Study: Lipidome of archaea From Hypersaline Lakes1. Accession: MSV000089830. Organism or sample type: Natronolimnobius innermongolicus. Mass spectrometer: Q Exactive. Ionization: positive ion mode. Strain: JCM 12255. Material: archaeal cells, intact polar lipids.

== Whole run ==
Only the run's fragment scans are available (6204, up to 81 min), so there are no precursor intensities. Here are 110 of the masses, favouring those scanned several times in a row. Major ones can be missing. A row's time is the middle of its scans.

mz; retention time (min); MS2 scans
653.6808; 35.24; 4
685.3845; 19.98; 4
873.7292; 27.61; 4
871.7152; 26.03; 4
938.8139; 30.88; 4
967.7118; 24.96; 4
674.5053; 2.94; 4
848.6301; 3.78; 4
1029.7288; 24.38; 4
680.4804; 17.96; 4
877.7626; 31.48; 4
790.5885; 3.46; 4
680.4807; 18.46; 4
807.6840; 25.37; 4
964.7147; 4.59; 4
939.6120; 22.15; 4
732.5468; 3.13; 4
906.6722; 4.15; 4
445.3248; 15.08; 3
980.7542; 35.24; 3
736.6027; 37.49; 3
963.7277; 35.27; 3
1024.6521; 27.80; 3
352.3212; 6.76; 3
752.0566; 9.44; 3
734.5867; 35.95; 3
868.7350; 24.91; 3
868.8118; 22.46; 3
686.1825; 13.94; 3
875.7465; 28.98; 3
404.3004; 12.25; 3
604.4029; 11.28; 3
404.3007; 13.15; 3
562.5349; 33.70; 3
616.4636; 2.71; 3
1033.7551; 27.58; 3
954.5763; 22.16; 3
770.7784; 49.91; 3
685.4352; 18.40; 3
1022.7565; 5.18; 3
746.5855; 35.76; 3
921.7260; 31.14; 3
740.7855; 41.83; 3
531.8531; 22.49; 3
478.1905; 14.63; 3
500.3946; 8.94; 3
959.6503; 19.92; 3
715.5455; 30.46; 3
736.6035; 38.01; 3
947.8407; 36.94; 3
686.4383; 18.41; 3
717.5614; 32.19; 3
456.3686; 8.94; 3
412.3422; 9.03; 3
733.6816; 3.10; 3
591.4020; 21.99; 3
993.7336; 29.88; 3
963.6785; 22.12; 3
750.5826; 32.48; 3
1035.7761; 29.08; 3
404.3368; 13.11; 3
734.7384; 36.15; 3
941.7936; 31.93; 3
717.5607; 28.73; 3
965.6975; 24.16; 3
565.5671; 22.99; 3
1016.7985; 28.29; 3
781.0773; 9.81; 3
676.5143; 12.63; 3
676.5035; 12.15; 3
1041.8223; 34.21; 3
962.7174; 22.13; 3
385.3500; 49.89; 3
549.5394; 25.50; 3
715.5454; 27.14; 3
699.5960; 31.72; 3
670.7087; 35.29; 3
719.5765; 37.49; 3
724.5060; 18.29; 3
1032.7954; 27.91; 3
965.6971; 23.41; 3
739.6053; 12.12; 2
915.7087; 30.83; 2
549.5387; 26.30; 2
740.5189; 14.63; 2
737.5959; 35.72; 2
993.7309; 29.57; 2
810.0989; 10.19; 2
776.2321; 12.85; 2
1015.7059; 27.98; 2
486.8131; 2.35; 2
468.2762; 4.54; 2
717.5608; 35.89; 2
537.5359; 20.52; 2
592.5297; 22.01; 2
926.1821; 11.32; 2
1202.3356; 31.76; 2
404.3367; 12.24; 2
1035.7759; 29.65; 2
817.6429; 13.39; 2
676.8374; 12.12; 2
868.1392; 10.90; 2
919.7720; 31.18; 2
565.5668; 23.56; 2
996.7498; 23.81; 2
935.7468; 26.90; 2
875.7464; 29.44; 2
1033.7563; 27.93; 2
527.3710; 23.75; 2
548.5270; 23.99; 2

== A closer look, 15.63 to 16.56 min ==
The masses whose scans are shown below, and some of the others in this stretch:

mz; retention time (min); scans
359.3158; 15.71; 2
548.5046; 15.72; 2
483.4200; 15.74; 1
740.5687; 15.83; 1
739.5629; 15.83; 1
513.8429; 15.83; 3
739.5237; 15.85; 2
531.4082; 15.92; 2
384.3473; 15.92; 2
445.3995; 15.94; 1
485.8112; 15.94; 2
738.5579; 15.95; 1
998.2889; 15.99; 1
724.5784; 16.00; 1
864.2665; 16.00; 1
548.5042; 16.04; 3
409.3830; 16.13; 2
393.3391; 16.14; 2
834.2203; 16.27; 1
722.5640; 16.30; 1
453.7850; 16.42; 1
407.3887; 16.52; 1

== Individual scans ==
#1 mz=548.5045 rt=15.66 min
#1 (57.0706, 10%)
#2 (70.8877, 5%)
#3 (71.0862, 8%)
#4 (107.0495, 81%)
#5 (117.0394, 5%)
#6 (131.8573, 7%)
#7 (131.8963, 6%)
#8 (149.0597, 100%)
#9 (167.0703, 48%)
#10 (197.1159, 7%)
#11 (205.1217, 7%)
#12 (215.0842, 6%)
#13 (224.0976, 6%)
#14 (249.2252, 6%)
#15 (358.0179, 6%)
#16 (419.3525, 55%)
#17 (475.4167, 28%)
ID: [M+NH4]+ of C35H62O3; probably Irganox 1076, CCCCCCCCCCCCCCCCCCOC(=O)CCc1cc(C(C)(C)C)c(O)c(C(C)(C)C)c1 or a near isomer. Estimated probability 0.72.
Peak formulas, by exact mass: 57.0706 C4H9+; 71.0862 C5H11+; 107.0495 C7H7O+; 149.0597 C9H9O2+; 167.0703 C9H11O3+; 475.4167 C31H55O3+ loss of C4H11N

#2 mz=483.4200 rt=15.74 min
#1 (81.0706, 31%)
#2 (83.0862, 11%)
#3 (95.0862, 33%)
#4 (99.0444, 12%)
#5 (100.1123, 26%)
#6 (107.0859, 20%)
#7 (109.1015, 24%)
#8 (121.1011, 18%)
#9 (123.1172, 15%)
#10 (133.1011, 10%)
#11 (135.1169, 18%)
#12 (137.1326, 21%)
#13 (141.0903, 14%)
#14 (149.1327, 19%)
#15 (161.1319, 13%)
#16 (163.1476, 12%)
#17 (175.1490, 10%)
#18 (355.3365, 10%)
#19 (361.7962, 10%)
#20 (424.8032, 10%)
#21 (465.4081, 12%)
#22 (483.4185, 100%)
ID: Low-mass fragments fit 149.1327 C11H17+, 137.1326 C10H17+, 123.1172 C9H15+, 109.1015 C8H13+, 107.0859 C8H11+, 100.1123 C6H14N+, 99.0444 C5H7O2+, 95.0862 C7H11+, 83.0862 C6H11+, 81.0706 C6H9+.

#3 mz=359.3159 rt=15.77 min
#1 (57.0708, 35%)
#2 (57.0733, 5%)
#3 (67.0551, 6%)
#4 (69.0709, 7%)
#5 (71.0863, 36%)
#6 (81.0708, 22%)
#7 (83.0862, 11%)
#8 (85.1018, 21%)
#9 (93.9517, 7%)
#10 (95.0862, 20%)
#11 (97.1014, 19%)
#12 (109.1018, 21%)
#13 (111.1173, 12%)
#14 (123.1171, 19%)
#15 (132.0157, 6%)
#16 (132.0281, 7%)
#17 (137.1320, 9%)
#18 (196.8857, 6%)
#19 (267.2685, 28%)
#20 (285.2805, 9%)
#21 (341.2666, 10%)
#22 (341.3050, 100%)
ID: Likely the lipid MG 18:0 (C21H42O4, [M+H]+). Estimated probability 0.75.
Peak formulas, by exact mass: 57.0708 C4H9+; 67.0551 C5H7+; 69.0709 C5H9+; 71.0863 C5H11+; 81.0708 C6H9+; 83.0862 C6H11+; 85.1018 C6H13+; 95.0862 C7H11+; 97.1014 C7H13+; 109.1018 C8H13+; 111.1173 C8H15+; 123.1171 C9H15+; 285.2805 C18H37O2+ loss of C3H6O2

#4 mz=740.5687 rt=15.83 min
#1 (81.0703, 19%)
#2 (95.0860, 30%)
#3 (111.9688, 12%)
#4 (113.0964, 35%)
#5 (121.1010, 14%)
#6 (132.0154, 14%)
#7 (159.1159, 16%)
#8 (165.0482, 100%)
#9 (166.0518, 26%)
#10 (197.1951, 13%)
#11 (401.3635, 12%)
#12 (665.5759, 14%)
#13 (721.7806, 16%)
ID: Low-mass fragments fit 113.0964 C7H13O+, 95.0860 C7H11+, 81.0703 C6H9+.

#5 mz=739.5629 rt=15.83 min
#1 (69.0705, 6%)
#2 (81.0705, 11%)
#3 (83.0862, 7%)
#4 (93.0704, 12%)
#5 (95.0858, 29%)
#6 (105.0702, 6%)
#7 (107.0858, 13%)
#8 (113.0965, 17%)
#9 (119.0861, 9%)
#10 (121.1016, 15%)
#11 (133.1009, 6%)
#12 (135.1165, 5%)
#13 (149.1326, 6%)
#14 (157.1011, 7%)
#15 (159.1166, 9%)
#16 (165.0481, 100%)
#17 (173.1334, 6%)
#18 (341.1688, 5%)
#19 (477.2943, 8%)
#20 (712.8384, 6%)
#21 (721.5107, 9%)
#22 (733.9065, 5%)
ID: Low-mass fragments fit 173.1334 C13H17+, 121.1016 C9H13+, 119.0861 C9H11+, 113.0965 C7H13O+, 107.0858 C8H11+, 105.0702 C8H9+, 95.0858 C7H11+, 93.0704 C7H9+, 83.0862 C6H11+, 81.0705 C6H9+, 69.0705 C5H9+.

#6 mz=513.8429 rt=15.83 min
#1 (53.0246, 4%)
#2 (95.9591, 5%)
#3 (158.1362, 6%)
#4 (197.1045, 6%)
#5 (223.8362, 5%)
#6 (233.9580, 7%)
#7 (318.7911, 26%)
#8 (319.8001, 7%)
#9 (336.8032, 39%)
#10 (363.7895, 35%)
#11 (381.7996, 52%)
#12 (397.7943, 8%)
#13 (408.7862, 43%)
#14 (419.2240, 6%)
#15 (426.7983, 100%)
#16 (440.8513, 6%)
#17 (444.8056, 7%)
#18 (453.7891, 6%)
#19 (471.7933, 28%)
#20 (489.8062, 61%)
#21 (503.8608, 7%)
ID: Likely inorganic or metal-containing ion. Estimated probability 0.80.

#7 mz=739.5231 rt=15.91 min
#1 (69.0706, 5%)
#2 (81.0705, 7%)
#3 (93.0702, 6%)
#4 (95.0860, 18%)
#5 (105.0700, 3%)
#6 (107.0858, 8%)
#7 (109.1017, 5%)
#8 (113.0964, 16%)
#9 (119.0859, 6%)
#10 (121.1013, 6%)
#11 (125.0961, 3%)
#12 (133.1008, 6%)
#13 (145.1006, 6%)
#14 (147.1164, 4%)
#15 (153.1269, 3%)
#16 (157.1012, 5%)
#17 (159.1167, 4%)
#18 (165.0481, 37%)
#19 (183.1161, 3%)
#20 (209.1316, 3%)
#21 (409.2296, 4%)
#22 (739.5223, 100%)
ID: Low-mass fragments fit 121.1013 C9H13+, 119.0859 C9H11+, 113.0964 C7H13O+, 109.1017 C8H13+, 107.0858 C8H11+, 105.0700 C8H9+, 95.0860 C7H11+, 93.0702 C7H9+, 81.0705 C6H9+, 69.0706 C5H9+.

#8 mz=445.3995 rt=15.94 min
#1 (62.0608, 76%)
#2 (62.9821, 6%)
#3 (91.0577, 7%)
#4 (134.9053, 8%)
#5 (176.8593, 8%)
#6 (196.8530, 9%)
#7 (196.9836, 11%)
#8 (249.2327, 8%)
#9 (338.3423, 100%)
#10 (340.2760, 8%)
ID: Ranked ion formulas (unconfirmed): C25H53N2O4+, score 0.37. Low-mass fragments fit 62.0608 C2H8NO+.

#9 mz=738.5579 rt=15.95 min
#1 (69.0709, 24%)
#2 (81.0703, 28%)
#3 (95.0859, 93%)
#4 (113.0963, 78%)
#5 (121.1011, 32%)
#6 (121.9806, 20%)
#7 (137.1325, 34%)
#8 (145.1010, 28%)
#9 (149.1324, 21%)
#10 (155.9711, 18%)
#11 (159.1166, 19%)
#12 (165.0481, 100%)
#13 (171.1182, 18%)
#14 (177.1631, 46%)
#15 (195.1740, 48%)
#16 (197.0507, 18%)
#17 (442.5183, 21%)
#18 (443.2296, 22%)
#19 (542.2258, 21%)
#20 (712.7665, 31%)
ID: Low-mass fragments fit 171.1182 C13H15+, 113.0963 C7H13O+, 95.0859 C7H11+, 81.0703 C6H9+.

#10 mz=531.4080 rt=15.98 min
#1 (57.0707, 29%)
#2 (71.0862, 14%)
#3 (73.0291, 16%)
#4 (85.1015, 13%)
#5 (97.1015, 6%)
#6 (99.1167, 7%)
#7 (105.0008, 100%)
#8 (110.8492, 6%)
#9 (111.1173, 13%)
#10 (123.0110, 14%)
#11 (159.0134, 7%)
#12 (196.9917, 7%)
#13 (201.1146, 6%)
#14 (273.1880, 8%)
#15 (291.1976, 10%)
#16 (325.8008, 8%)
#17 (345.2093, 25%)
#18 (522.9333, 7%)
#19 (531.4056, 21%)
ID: [M+H]+ of C30H58O5S; probably CCCCCCCCCCCCOC(=O)CCSCCC(=O)OCCCCCCC(O)CCCCC or a near isomer. Estimated probability 0.84. Likely class: Carboxylic acids and derivatives.
Peak formulas, by exact mass: 57.0707 C4H9+; 71.0862 C5H11+; 73.0291 C3H5O2+; 85.1015 C6H13+; 97.1015 C7H13+; 99.1167 C7H15+; 105.0008 C3H5O2S+; 111.1173 C8H15+; 123.0110 C3H7O3S+; 291.1976 C18H27O3+; 531.4056 C30H59O5S+ precursor

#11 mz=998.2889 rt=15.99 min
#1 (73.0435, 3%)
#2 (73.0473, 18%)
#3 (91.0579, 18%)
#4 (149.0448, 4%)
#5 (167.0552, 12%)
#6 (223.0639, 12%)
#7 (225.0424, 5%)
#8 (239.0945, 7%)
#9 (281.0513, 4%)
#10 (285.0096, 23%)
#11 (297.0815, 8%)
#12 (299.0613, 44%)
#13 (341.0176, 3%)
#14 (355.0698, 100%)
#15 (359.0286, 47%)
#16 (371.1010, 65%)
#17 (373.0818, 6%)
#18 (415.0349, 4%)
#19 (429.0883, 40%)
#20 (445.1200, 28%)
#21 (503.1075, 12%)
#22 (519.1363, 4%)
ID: Likely siloxane background ion. Estimated probability 0.95.

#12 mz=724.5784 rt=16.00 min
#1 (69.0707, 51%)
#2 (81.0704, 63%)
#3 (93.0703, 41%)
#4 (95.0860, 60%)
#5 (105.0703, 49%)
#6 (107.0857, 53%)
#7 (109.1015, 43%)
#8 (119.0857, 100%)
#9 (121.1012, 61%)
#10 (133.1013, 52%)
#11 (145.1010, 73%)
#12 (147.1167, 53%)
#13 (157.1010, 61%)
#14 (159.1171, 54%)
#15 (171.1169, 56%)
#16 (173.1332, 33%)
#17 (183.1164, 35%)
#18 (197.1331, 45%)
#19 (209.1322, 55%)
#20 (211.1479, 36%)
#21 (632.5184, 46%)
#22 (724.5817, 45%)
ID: Low-mass fragments fit 173.1332 C13H17+, 159.1171 C12H15+, 133.1013 C10H13+, 121.1012 C9H13+, 119.0857 C9H11+, 109.1015 C8H13+, 107.0857 C8H11+, 105.0703 C8H9+, 95.0860 C7H11+, 93.0703 C7H9+, 81.0704 C6H9+, 69.0707 C5H9+.

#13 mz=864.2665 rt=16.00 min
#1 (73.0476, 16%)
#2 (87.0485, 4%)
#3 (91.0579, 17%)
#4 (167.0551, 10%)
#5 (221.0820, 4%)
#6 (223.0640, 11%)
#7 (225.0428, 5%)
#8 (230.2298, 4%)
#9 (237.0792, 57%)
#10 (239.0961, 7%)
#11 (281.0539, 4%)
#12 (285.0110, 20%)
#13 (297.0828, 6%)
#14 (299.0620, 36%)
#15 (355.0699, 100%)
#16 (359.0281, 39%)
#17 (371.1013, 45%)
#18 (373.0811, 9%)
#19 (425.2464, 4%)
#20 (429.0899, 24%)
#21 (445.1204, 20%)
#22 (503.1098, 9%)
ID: Likely siloxane background ion. Estimated probability 0.95.

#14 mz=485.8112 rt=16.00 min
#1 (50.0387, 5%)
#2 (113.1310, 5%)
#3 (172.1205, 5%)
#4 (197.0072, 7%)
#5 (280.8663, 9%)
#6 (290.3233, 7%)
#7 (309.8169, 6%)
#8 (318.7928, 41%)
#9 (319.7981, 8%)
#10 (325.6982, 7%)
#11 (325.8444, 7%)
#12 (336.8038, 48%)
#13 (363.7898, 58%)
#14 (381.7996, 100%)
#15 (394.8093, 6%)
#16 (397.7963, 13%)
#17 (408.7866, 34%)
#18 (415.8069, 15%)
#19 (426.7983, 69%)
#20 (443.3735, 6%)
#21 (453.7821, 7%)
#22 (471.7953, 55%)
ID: Likely inorganic or metal-containing ion. Estimated probability 0.80.

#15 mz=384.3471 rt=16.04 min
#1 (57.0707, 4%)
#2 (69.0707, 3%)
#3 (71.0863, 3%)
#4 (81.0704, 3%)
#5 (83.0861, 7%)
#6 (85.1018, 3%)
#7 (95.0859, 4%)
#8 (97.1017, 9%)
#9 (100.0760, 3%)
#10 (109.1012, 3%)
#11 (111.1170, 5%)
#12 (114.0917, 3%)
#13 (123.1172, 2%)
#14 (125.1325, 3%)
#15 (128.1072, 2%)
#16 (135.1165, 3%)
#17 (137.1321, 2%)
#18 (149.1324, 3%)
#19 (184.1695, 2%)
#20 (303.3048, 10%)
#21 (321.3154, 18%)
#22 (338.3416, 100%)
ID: Composition C23H46NO3+; not identified further.

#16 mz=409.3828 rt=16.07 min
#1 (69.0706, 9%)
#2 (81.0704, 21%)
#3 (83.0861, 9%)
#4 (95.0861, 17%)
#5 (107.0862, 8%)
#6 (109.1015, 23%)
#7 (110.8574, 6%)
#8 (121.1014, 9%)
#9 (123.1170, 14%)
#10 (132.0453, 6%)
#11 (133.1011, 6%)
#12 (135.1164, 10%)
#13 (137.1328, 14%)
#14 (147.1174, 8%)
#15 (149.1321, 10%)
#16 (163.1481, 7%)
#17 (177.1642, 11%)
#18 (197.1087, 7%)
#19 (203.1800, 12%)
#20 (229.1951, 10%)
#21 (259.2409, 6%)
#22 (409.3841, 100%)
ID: Composition C30H49+; not identified further. Estimated probability 1.00.
Peak formulas, by exact mass: 69.0706 C5H9+; 81.0704 C6H9+; 83.0861 C6H11+; 95.0861 C7H11+; 107.0862 C8H11+; 109.1015 C8H13+; 121.1014 C9H13+; 123.1170 C9H15+; 133.1011 C10H13+; 137.1328 C10H17+; 147.1174 C11H15+; 163.1481 C12H19+; 177.1642 C13H21+; 203.1800 C15H23+; 409.3841 C30H49+ precursor

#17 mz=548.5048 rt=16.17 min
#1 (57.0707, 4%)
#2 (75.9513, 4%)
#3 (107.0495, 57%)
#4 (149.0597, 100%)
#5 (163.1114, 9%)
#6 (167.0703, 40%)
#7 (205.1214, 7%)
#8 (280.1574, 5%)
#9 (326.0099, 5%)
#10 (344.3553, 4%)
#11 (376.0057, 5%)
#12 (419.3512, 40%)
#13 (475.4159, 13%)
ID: [M+NH4]+ of C35H62O3; probably Irganox 1076, CCCCCCCCCCCCCCCCCCOC(=O)CCc1cc(C(C)(C)C)c(O)c(C(C)(C)C)c1 or a near isomer. Estimated probability 0.73. Likely class: Fatty Acyls.
Peak formulas, by exact mass: 57.0707 C4H9+; 107.0495 C7H7O+; 149.0597 C9H9O2+; 167.0703 C9H11O3+; 475.4159 C31H55O3+ loss of C4H11N

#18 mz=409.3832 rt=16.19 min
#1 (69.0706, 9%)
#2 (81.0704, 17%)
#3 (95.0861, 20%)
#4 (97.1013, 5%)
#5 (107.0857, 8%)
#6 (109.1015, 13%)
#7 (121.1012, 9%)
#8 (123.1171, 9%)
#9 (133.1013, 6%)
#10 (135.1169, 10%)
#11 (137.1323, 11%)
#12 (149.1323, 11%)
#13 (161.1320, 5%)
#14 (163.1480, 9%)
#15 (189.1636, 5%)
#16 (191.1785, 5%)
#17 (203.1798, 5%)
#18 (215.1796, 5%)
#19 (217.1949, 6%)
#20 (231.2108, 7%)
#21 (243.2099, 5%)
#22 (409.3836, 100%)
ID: Composition C30H49+; not identified further. Estimated probability 1.00.
Peak formulas, by exact mass: 69.0706 C5H9+; 81.0704 C6H9+; 95.0861 C7H11+; 97.1013 C7H13+; 107.0857 C8H11+; 109.1015 C8H13+; 121.1012 C9H13+; 123.1171 C9H15+; 133.1013 C10H13+; 135.1169 C10H15+; 137.1323 C10H17+; 149.1323 C11H17+; 163.1480 C12H19+; 203.1798 C15H23+; 215.1796 C16H23+ loss of C14H26; 409.3836 C30H49+ precursor

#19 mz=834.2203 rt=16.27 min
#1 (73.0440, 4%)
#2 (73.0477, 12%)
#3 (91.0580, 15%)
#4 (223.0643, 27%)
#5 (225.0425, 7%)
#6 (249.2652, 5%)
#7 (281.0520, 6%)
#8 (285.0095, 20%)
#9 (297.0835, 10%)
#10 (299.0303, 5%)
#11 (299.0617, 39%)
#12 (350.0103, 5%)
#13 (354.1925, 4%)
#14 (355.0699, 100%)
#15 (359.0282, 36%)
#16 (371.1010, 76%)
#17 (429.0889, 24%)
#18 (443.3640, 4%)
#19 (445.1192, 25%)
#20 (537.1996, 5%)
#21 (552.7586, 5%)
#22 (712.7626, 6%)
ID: Likely siloxane background ion. Estimated probability 0.95.

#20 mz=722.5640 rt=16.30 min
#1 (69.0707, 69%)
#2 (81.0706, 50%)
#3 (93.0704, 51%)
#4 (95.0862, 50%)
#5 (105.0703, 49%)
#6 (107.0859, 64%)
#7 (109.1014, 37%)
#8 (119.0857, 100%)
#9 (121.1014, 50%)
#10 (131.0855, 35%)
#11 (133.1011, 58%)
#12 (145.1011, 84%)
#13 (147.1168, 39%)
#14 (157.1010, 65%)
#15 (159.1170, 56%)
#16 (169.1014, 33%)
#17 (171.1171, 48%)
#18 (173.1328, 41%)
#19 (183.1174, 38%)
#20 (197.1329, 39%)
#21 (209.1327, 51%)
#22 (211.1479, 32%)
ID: Low-mass fragments fit 173.1328 C13H17+, 121.1014 C9H13+, 119.0857 C9H11+, 109.1014 C8H13+, 107.0859 C8H11+, 105.0703 C8H9+, 95.0862 C7H11+, 93.0704 C7H9+, 81.0706 C6H9+, 69.0707 C5H9+.

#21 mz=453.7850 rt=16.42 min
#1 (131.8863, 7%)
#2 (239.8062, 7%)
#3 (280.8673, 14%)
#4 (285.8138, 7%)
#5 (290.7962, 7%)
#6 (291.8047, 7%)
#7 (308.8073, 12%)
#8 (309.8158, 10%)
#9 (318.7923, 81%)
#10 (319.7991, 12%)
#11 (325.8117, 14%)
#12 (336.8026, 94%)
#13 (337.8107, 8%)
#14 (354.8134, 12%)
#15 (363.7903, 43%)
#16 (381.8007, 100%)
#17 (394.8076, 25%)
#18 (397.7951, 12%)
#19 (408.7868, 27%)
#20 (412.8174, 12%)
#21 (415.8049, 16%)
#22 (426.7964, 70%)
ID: Likely inorganic or metal-containing ion. Estimated probability 0.80.

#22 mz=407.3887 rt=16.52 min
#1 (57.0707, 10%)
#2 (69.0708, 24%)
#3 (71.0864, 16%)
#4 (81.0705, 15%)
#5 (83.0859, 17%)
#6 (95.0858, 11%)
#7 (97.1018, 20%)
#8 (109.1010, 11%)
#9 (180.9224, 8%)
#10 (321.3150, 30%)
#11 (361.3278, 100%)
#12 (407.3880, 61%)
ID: Tentative composition C27H51O2+.

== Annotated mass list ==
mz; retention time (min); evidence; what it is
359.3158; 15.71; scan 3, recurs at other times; likely MG 18:0, C21H42O4 [M+H]+ (perhaps background, or a peak's tail)
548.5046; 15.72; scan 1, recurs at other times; likely Irganox 1076 or an isomer, C35H62O3 [M+NH4]+, usually a lab contaminant (perhaps background, or a peak's tail)
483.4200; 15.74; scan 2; unlabelled
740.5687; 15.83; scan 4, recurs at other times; unlabelled (perhaps background, or a peak's tail)
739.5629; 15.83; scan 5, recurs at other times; unlabelled (perhaps background, or a peak's tail)
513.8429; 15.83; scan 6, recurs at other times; probably an inorganic or metal-containing ion (perhaps background, or a peak's tail)
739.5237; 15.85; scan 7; unlabelled
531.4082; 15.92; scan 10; likely CCCCCCCCCCCCOC(=O)CCSCCC(=O)OCCCCCCC(O)CCCCC or an isomer, C30H58O5S [M+H]+, usually a lab contaminant
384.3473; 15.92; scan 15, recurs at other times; probably C23H46NO3+ (perhaps background, or a peak's tail)
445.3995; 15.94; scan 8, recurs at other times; unlabelled (perhaps background, or a peak's tail)
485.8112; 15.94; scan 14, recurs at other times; probably an inorganic or metal-containing ion (perhaps background, or a peak's tail)
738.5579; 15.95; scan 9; unlabelled
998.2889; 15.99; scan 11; probably a siloxane background ion
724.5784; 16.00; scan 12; unlabelled
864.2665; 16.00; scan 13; probably a siloxane background ion
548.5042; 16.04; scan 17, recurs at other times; likely Irganox 1076 or an isomer, C35H62O3 [M+NH4]+, usually a lab contaminant (perhaps background, or a peak's tail)
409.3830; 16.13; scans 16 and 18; C30H49+
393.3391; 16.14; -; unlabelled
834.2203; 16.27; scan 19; probably a siloxane background ion
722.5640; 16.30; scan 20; unlabelled
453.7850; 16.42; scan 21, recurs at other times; probably an inorganic or metal-containing ion (perhaps background, or a peak's tail)
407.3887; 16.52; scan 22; tentatively C27H51O2+